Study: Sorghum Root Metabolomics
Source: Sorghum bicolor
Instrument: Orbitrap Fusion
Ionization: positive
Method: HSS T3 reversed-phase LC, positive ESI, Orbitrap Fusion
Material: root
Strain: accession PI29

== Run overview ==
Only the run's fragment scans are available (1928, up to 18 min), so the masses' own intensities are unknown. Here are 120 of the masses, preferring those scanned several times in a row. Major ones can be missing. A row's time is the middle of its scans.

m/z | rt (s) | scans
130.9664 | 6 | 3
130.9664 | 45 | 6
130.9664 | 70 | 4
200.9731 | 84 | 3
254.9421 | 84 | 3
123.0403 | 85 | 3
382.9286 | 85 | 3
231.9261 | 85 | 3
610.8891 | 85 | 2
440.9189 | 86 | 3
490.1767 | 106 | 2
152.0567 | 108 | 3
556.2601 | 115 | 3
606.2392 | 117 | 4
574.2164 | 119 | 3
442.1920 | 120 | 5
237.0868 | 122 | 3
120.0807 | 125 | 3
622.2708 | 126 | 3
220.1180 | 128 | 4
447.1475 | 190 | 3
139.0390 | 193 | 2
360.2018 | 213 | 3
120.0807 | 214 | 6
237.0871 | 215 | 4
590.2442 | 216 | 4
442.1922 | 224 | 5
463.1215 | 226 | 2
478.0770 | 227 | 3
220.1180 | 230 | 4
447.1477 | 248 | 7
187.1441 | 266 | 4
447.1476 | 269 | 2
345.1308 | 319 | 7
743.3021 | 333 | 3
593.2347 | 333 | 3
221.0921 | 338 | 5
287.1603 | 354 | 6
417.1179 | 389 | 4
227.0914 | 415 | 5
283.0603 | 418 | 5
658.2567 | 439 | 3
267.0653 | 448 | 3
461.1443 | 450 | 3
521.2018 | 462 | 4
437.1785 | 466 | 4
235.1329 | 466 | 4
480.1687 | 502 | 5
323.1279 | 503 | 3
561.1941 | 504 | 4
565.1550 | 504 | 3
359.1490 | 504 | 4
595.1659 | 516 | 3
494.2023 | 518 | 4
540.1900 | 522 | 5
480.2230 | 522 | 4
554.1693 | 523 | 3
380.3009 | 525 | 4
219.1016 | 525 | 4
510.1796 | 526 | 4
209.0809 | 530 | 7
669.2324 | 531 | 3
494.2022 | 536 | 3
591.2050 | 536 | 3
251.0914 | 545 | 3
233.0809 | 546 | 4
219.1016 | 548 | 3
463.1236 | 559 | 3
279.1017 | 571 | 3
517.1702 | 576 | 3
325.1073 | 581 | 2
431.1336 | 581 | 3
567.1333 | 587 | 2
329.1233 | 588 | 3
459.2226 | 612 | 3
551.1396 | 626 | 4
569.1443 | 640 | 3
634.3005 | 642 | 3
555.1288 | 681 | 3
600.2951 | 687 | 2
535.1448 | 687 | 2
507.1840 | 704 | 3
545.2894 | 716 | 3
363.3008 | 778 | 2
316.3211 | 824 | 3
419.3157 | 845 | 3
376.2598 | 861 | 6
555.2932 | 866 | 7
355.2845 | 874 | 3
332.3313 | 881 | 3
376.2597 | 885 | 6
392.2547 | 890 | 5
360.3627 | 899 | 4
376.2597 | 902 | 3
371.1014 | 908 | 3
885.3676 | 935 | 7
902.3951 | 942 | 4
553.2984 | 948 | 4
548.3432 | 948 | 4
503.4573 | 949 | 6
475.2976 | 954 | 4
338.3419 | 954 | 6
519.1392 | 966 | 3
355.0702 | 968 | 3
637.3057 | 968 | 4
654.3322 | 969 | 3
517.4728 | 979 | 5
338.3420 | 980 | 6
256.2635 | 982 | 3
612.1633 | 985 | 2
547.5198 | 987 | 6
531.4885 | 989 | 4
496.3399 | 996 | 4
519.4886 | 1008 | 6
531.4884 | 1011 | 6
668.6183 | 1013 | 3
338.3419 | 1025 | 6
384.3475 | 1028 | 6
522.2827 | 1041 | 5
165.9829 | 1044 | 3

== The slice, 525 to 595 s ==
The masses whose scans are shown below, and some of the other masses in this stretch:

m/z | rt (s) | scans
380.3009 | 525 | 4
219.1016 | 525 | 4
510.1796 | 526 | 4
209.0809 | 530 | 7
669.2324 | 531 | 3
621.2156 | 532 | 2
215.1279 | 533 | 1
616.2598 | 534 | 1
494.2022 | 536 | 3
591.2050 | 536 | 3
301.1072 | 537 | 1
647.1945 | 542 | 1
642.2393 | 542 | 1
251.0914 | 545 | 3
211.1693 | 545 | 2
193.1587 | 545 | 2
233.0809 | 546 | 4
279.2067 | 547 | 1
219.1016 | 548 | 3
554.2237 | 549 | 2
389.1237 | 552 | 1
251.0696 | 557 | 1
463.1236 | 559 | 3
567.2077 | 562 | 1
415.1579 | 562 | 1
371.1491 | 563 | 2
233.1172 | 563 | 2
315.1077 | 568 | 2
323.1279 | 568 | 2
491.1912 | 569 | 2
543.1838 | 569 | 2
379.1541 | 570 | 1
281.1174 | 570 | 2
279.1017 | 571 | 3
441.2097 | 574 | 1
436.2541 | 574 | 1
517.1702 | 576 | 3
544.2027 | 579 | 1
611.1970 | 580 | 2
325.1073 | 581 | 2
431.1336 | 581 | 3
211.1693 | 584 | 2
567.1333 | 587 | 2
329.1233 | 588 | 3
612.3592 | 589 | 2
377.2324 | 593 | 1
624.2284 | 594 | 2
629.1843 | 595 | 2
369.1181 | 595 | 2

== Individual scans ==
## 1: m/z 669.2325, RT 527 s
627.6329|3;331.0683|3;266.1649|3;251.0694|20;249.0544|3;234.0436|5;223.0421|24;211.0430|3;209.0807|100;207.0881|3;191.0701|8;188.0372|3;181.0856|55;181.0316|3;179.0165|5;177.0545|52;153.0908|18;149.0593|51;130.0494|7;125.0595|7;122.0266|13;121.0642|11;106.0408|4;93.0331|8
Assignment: Low-mass fragments fit 153.0908 C9H13O2+, 130.0494 C5H8NO3+, 125.0595 C7H9O2+, 121.0642 C8H9O+, 93.0331 C6H5O+.

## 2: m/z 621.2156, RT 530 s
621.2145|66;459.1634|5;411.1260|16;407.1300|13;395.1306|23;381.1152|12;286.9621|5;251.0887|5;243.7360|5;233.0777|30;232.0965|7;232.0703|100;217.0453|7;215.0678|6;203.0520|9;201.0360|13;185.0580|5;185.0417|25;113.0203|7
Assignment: [M+Na]+ of C28H38O14; a weak lead is COc1cc(C(O)C(COC2OC(CO)C(O)C(O)C2O)Oc2c(OC)cc(C=CCO)cc2OC)cc(OC)c1O or something close to it. (p = 0.53).
Candidates for C28H38O14 [M+Na]+, with the chance of each:
  COc1cc(C(O)C(COC2OC(CO)C(O)C(O)C2O)Oc2c(OC)cc(C=CCO)cc2OC)cc(OC)c1O (14%)
  other (86%)
Peak assignments:
  621.2145 C28H38NaO14+ (precursor)
  459.1634 C24H27O9+
  411.1260 C19H23O10+
  407.1300 C18H24NaO9+
  395.1306 C17H24NaO9+
  381.1152 C16H22NaO9+
  251.0887 C11H16NaO5+
  233.0777 C11H14NaO4+
  232.0703 C11H13NaO4+•
  215.0678 C11H12NaO3+
  203.0520 C6H12NaO6+
  201.0360 C6H10NaO6+
  185.0417 C6H10NaO5+
  113.0203 C3H6NaO3+

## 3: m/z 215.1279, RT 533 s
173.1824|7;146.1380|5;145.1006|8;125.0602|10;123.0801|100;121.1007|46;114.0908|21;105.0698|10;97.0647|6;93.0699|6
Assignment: Composition C11H19O4+; not identified further. (p = 0.93).
Peak assignments:
  125.0602 C7H9O2+ loss of C4H10O2
  123.0801 C8H11O+ loss of C3H8O3
  121.1007 C9H13+ loss of C2H6O4
  105.0698 C8H9+
  97.0647 C6H9O+ loss of C5H10O3
  93.0699 C7H9+ loss of C4H10O4

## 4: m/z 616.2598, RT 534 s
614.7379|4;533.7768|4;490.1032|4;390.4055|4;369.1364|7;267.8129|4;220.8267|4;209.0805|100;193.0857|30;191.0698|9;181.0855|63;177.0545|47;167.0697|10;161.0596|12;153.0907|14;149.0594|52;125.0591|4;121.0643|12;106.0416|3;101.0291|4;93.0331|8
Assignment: Comes out with scan 2, and the two masses fit one molecule, C28H38O14, as [M+Na]+ there and [M+NH4]+ here. From this scan alone: [M+NH4]+ of C28H38O14; a weak lead is COc1cc(C=CCO)cc(OC)c1OC(CO)C(O)c1cc(OC)c(OC2OC(CO)C(O)C(O)C2O)c(OC)c1 or something close to it. (p = 0.52). Likely class: Lignan glycosides.
Candidates for C28H38O14 [M+NH4]+, with the chance of each:
  COc1cc(C=CCO)cc(OC)c1OC(CO)C(O)c1cc(OC)c(OC2OC(CO)C(O)C(O)C2O)c(OC)c1 (11%)
  COc1cc(C(O)C(COC2OC(CO)C(O)C(O)C2O)Oc2c(OC)cc(C=CCO)cc2OC)cc(OC)c1O (9%)
  COc1cc(C(O)C(CO)Oc2c(OC)cc(C=CCOC3OC(CO)C(O)C(O)C3O)cc2OC)cc(OC)c1O (4%)
  COc1cc(C(O)C(COC2C(O)OC(CO)C(O)C2O)Oc2c(OC)cc(C=CCO)cc2OC)cc(OC)c1O (3%)
  other (73%)
Peak assignments:
  209.0805 C11H13O4+
  193.0857 C11H13O3+
  191.0698 C11H11O3+
  181.0855 C10H13O3+
  177.0545 C10H9O3+
  167.0697 C9H11O3+
  161.0596 C10H9O2+
  153.0907 C9H13O2+
  149.0594 C9H9O2+
  125.0591 C7H9O2+
  121.0643 C8H9O+
  93.0331 C6H5O+

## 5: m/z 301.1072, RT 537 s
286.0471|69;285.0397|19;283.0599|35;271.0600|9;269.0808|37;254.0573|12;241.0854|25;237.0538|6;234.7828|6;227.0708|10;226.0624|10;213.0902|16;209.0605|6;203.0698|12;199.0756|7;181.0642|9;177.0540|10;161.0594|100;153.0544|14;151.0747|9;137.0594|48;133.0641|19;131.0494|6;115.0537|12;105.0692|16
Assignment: Composition C17H17O5+; not identified further. (p = 0.99).
Peak assignments:
  271.0600 C15H11O5+ loss of C2H6
  269.0808 C16H13O4+ loss of CH4O
  254.0573 C15H10O4+•
  241.0854 C15H13O3+ loss of C2H4O2
  237.0538 C15H9O3+
  226.0624 C14H10O3+•
  213.0902 C14H13O2+ loss of C3H4O3
  203.0698 C12H11O3+ loss of C5H6O2
  199.0756 C13H11O2+ loss of C4H6O3
  181.0642 C13H9O+ loss of C4H8O4
  177.0540 C10H9O3+ loss of C7H8O2
  161.0594 C10H9O2+ loss of C7H8O3
  153.0544 C8H9O3+ loss of C9H8O2
  151.0747 C9H11O2+ loss of C8H6O3
  137.0594 C8H9O2+ loss of C9H8O3
  133.0641 C9H9O+ loss of C8H8O4
  131.0494 C9H7O+ loss of C8H10O4
  115.0537 C9H7+ loss of C8H10O5
  105.0692 C8H9+ loss of C9H8O5

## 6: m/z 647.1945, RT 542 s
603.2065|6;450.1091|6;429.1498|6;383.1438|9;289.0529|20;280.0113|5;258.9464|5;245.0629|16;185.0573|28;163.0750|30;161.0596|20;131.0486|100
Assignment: Likely formula C29H36O15 ([M+Na]+, ion C29H36NaO15+). (p = 0.97).
Peak assignments:
  429.1498 C21H26NaO8+
  289.0529 C9H14NaO9+
  245.0629 C8H14NaO7+
  185.0573 C10H10NaO2+
  163.0750 C10H11O2+
  161.0596 C10H9O2+
  131.0486 C9H7O+

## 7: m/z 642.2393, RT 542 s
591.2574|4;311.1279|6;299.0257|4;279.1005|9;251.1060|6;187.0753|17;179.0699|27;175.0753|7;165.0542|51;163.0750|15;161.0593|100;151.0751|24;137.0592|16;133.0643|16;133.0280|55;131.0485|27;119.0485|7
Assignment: Comes out with scan 6, and together they fit one molecule, C29H36O15, as [M+Na]+ there and [M+NH4]+ here. That would make the ion C29H40NO15+.
Peak assignments:
  279.1005 C18H15O3+
  251.1060 C17H15O2+
  187.0753 C12H11O2+
  179.0699 C10H11O3+
  175.0753 C11H11O2+
  165.0542 C9H9O3+
  163.0750 C10H11O2+
  161.0593 C10H9O2+
  151.0751 C9H11O2+
  137.0592 C8H9O2+
  133.0643 C9H9O+
  133.0280 C8H5O2+
  131.0485 C9H7O+
  119.0485 C8H7O+

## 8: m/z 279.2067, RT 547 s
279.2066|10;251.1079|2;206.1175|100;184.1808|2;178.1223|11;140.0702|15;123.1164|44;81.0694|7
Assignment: Likely formula C16H26N2O2 ([M+H]+, ion C16H27N2O2+). (p = 0.87).
Peak assignments:
  279.2066 C16H27N2O2+ (precursor)
  206.1175 C12H16NO2+ loss of C4H11N
  178.1223 C11H16NO+ loss of C5H11NO
  140.0702 C7H10NO2+ loss of C9H17N
  123.1164 C9H15+ loss of C7H12N2O2
  81.0694 C6H9+ loss of C10H18N2O2

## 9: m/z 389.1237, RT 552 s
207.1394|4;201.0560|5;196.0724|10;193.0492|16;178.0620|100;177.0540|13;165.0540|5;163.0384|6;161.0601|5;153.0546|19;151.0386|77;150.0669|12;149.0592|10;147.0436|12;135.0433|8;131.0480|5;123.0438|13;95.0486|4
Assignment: Likely formula C20H20O8 ([M+H]+, ion C20H21O8+). (p = 0.85).
Candidates for C20H20O8 [M+H]+, with the chance of each:
  COc1cc(C2Oc3cc(C=CC=O)cc(OC)c3OC2CO)cc(O)c1O (16%)
  other (84%)
Peak assignments:
  196.0724 C10H12O4+•
  193.0492 C10H9O4+ loss of C10H12O4
  178.0620 C10H10O3+•
  177.0540 C10H9O3+
  165.0540 C9H9O3+
  163.0384 C9H7O3+
  161.0601 C10H9O2+
  153.0546 C8H9O3+
  151.0386 C8H7O3+
  150.0669 C9H10O2+•
  149.0592 C9H9O2+
  147.0436 C9H7O2+
  135.0433 C8H7O2+
  131.0480 C9H7O+
  123.0438 C7H7O2+
  95.0486 C6H7O+

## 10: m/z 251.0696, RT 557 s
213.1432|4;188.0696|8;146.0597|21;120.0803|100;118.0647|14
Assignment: Ranked ion formulas (unconfirmed): C8H15N2O5S+ 0.37. Low-mass fragments fit 120.0803 C8H10N+, 118.0647 C8H8N+. Possible markers: 120.0803 (phenylalanine immonium).

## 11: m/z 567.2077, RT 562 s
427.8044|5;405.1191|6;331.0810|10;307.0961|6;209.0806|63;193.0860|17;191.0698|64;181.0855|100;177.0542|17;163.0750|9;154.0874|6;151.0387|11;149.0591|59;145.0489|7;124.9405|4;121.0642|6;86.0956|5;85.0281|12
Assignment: Composition C27H35O13+; not identified further. (p = 0.99).
Peak assignments:
  331.0810 C17H15O7+
  307.0961 C19H15O4+
  209.0806 C11H13O4+
  193.0860 C11H13O3+
  191.0698 C11H11O3+
  181.0855 C10H13O3+
  177.0542 C10H9O3+
  163.0750 C10H11O2+
  151.0387 C8H7O3+
  149.0591 C9H9O2+
  145.0489 C6H9O4+
  121.0642 C8H9O+
  85.0281 C4H5O2+

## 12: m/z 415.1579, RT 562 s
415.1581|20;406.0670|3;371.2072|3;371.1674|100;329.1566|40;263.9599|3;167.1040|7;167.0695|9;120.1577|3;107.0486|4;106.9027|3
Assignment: Likely formula C17H28O10 ([M+Na]+, ion C17H28NaO10+). (p = 0.97).
Peak assignments:
  415.1581 C17H28NaO10+ (precursor)
  371.1674 C16H28NaO8+ loss of CO2
  329.1566 C14H26NaO7+ loss of C3H2O3
  167.1040 C8H16NaO2+
  167.0695 C9H11O3+
  107.0486 C7H7O+

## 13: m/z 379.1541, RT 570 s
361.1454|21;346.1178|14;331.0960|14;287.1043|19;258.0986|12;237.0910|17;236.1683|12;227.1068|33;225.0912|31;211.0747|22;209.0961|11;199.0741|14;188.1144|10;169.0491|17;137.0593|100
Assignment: Composition C23H23O5+; not identified further. (p = 0.99).
Peak assignments:
  346.1178 C22H18O4+•
  331.0960 C21H15O4+
  237.0910 C16H13O2+ loss of C7H10O3
  227.1068 C15H15O2+ loss of C8H8O3
  225.0912 C15H13O2+ loss of C8H10O3
  211.0747 C14H11O2+ loss of C9H12O3
  209.0961 C15H13O+ loss of C8H10O4
  199.0741 C13H11O2+ loss of C10H12O3
  169.0491 C8H9O4+
  137.0593 C8H9O2+

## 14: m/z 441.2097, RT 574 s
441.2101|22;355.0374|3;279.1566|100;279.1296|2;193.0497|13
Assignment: Likely formula C20H34O9 ([M+Na]+, ion C20H34NaO9+). Another ion of the same compound would help confirm this. (p = 0.93).
Peak assignments:
  441.2101 C20H34NaO9+ (precursor)
  279.1566 C14H24NaO4+ loss of C6H10O5
  193.0497 C10H9O4+

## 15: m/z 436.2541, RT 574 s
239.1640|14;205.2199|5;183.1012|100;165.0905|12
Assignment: Elutes with scan 14, and the two masses fit one molecule, C20H34O9, as [M+Na]+ there and [M+NH4]+ here. So this ion is probably C20H38NO9+.
Peak assignments:
  239.1640 C14H23O3+ loss of C6H15NO6
  183.1012 C10H15O3+
  165.0905 C10H13O2+

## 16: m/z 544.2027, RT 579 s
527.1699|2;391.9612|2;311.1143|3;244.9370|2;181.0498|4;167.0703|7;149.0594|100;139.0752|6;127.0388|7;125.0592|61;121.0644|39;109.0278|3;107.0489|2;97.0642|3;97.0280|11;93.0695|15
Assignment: Likely formula C24H30O13 ([M+NH4]+, ion C24H34NO13+). (p = 0.99).
Peak assignments:
  167.0703 C9H11O3+
  149.0594 C9H9O2+
  139.0752 C8H11O2+
  127.0388 C6H7O3+
  125.0592 C7H9O2+
  121.0644 C8H9O+
  97.0280 C5H5O2+
  93.0695 C7H9+

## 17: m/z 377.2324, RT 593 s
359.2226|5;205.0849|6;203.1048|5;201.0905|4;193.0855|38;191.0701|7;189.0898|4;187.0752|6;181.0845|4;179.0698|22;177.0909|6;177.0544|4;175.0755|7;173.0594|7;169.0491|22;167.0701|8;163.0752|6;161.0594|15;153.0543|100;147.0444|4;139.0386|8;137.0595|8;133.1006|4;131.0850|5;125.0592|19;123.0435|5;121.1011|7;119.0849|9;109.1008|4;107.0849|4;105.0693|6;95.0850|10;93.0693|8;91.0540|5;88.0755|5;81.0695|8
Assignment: Composition C22H33O5+; not identified further. (p = 0.99).
Peak assignments:
  205.0849 C12H13O3+ loss of C10H20O2
  193.0855 C11H13O3+ loss of C11H20O2
  191.0701 C11H11O3+ loss of C11H22O2
  189.0898 C12H13O2+ loss of C10H20O3
  187.0752 C12H11O2+ loss of C10H22O3
  179.0698 C10H11O3+ loss of C12H22O2
  177.0909 C11H13O2+
  175.0755 C11H11O2+
  173.0594 C11H9O2+
  169.0491 C8H9O4+
  167.0701 C9H11O3+
  163.0752 C10H11O2+
  161.0594 C10H9O2+
  153.0543 C8H9O3+
  139.0386 C7H7O3+
  137.0595 C8H9O2+
  133.1006 C10H13+
  131.0850 C10H11+
  125.0592 C7H9O2+
  123.0435 C7H7O2+
  121.1011 C9H13+
  119.0849 C9H11+
  109.1008 C8H13+
  105.0693 C8H9+
  95.0850 C7H11+
  93.0693 C7H9+
  91.0540 C7H7+
  81.0695 C6H9+

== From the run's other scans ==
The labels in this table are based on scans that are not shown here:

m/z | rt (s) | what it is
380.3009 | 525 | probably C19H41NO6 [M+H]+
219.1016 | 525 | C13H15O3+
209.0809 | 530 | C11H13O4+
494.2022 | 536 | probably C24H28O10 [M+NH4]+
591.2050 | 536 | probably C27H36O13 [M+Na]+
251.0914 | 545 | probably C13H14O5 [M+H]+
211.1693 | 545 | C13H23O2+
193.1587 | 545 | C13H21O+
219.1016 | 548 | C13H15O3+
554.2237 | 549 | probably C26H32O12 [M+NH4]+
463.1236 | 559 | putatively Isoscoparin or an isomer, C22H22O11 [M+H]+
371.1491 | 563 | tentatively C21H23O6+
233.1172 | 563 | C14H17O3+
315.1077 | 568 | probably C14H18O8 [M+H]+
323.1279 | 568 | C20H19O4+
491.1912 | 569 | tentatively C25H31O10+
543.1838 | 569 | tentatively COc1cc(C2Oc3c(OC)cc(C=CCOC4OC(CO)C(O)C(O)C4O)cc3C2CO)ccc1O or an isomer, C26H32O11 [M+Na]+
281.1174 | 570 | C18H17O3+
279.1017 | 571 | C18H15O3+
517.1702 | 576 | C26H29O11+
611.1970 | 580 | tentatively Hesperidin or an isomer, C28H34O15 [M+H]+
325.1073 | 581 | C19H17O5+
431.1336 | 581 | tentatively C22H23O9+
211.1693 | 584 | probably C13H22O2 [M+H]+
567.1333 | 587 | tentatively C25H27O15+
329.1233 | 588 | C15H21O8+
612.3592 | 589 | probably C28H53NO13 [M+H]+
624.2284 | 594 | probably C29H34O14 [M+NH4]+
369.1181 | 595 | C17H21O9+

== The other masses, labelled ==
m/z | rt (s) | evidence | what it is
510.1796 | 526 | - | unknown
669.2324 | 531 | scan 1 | unknown
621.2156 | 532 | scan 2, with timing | tentatively COc1cc(C(O)C(COC2OC(CO)C(O)C(O)C2O)Oc2c(OC)cc(C=CCO)cc2OC)cc(OC)c1O or an isomer, C28H38O14 [M+Na]+, though it may just be [M+Na]+ of the molecule that gives 616.2598 (C28H38O14)
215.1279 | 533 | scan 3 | C11H19O4+
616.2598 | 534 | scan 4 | tentatively COc1cc(C=CCO)cc(OC)c1OC(CO)C(O)c1cc(OC)c(OC2OC(CO)C(O)C(O)C2O)c(OC)c1 or an isomer, C28H38O14 [M+NH4]+
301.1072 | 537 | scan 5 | C17H17O5+
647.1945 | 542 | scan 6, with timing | probably [M+Na]+ of the molecule that gives 642.2393 (C29H36O15)
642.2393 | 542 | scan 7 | probably C29H36O15 [M+NH4]+
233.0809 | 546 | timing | probably [M+H-H2O]+ of the molecule that gives 251.0914 (C13H14O5)
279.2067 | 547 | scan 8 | probably C16H26N2O2 [M+H]+
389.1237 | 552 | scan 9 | probably C20H20O8 [M+H]+
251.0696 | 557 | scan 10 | unknown
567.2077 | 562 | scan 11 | C27H35O13+
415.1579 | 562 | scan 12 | probably C17H28O10 [M+Na]+
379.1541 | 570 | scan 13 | C23H23O5+
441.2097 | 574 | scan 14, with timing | probably [M+Na]+ of the molecule that gives 436.2541 (C20H34O9)
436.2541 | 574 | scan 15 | probably C20H34O9 [M+NH4]+
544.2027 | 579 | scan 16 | probably C24H30O13 [M+NH4]+
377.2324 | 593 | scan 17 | C22H33O5+
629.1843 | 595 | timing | probably [M+Na]+ of the molecule that gives 624.2284 (C29H34O14)

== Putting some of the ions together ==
- At 542 s, 2 masses probably come from one molecule, C29H36O15: 642.2393 [M+NH4]+ and 647.1945 [M+Na]+.
- At 545 s, 2 masses probably come from one molecule, C13H14O5: 251.0914 [M+H]+ and 233.0809 [M+H-H2O]+.
- At 574 s, 2 masses probably come from one molecule, C20H34O9: 436.2541 [M+NH4]+ and 441.2097 [M+Na]+.
- At 594 s, 2 masses probably come from one molecule, C29H34O14: 624.2284 [M+NH4]+ and 629.1843 [M+Na]+.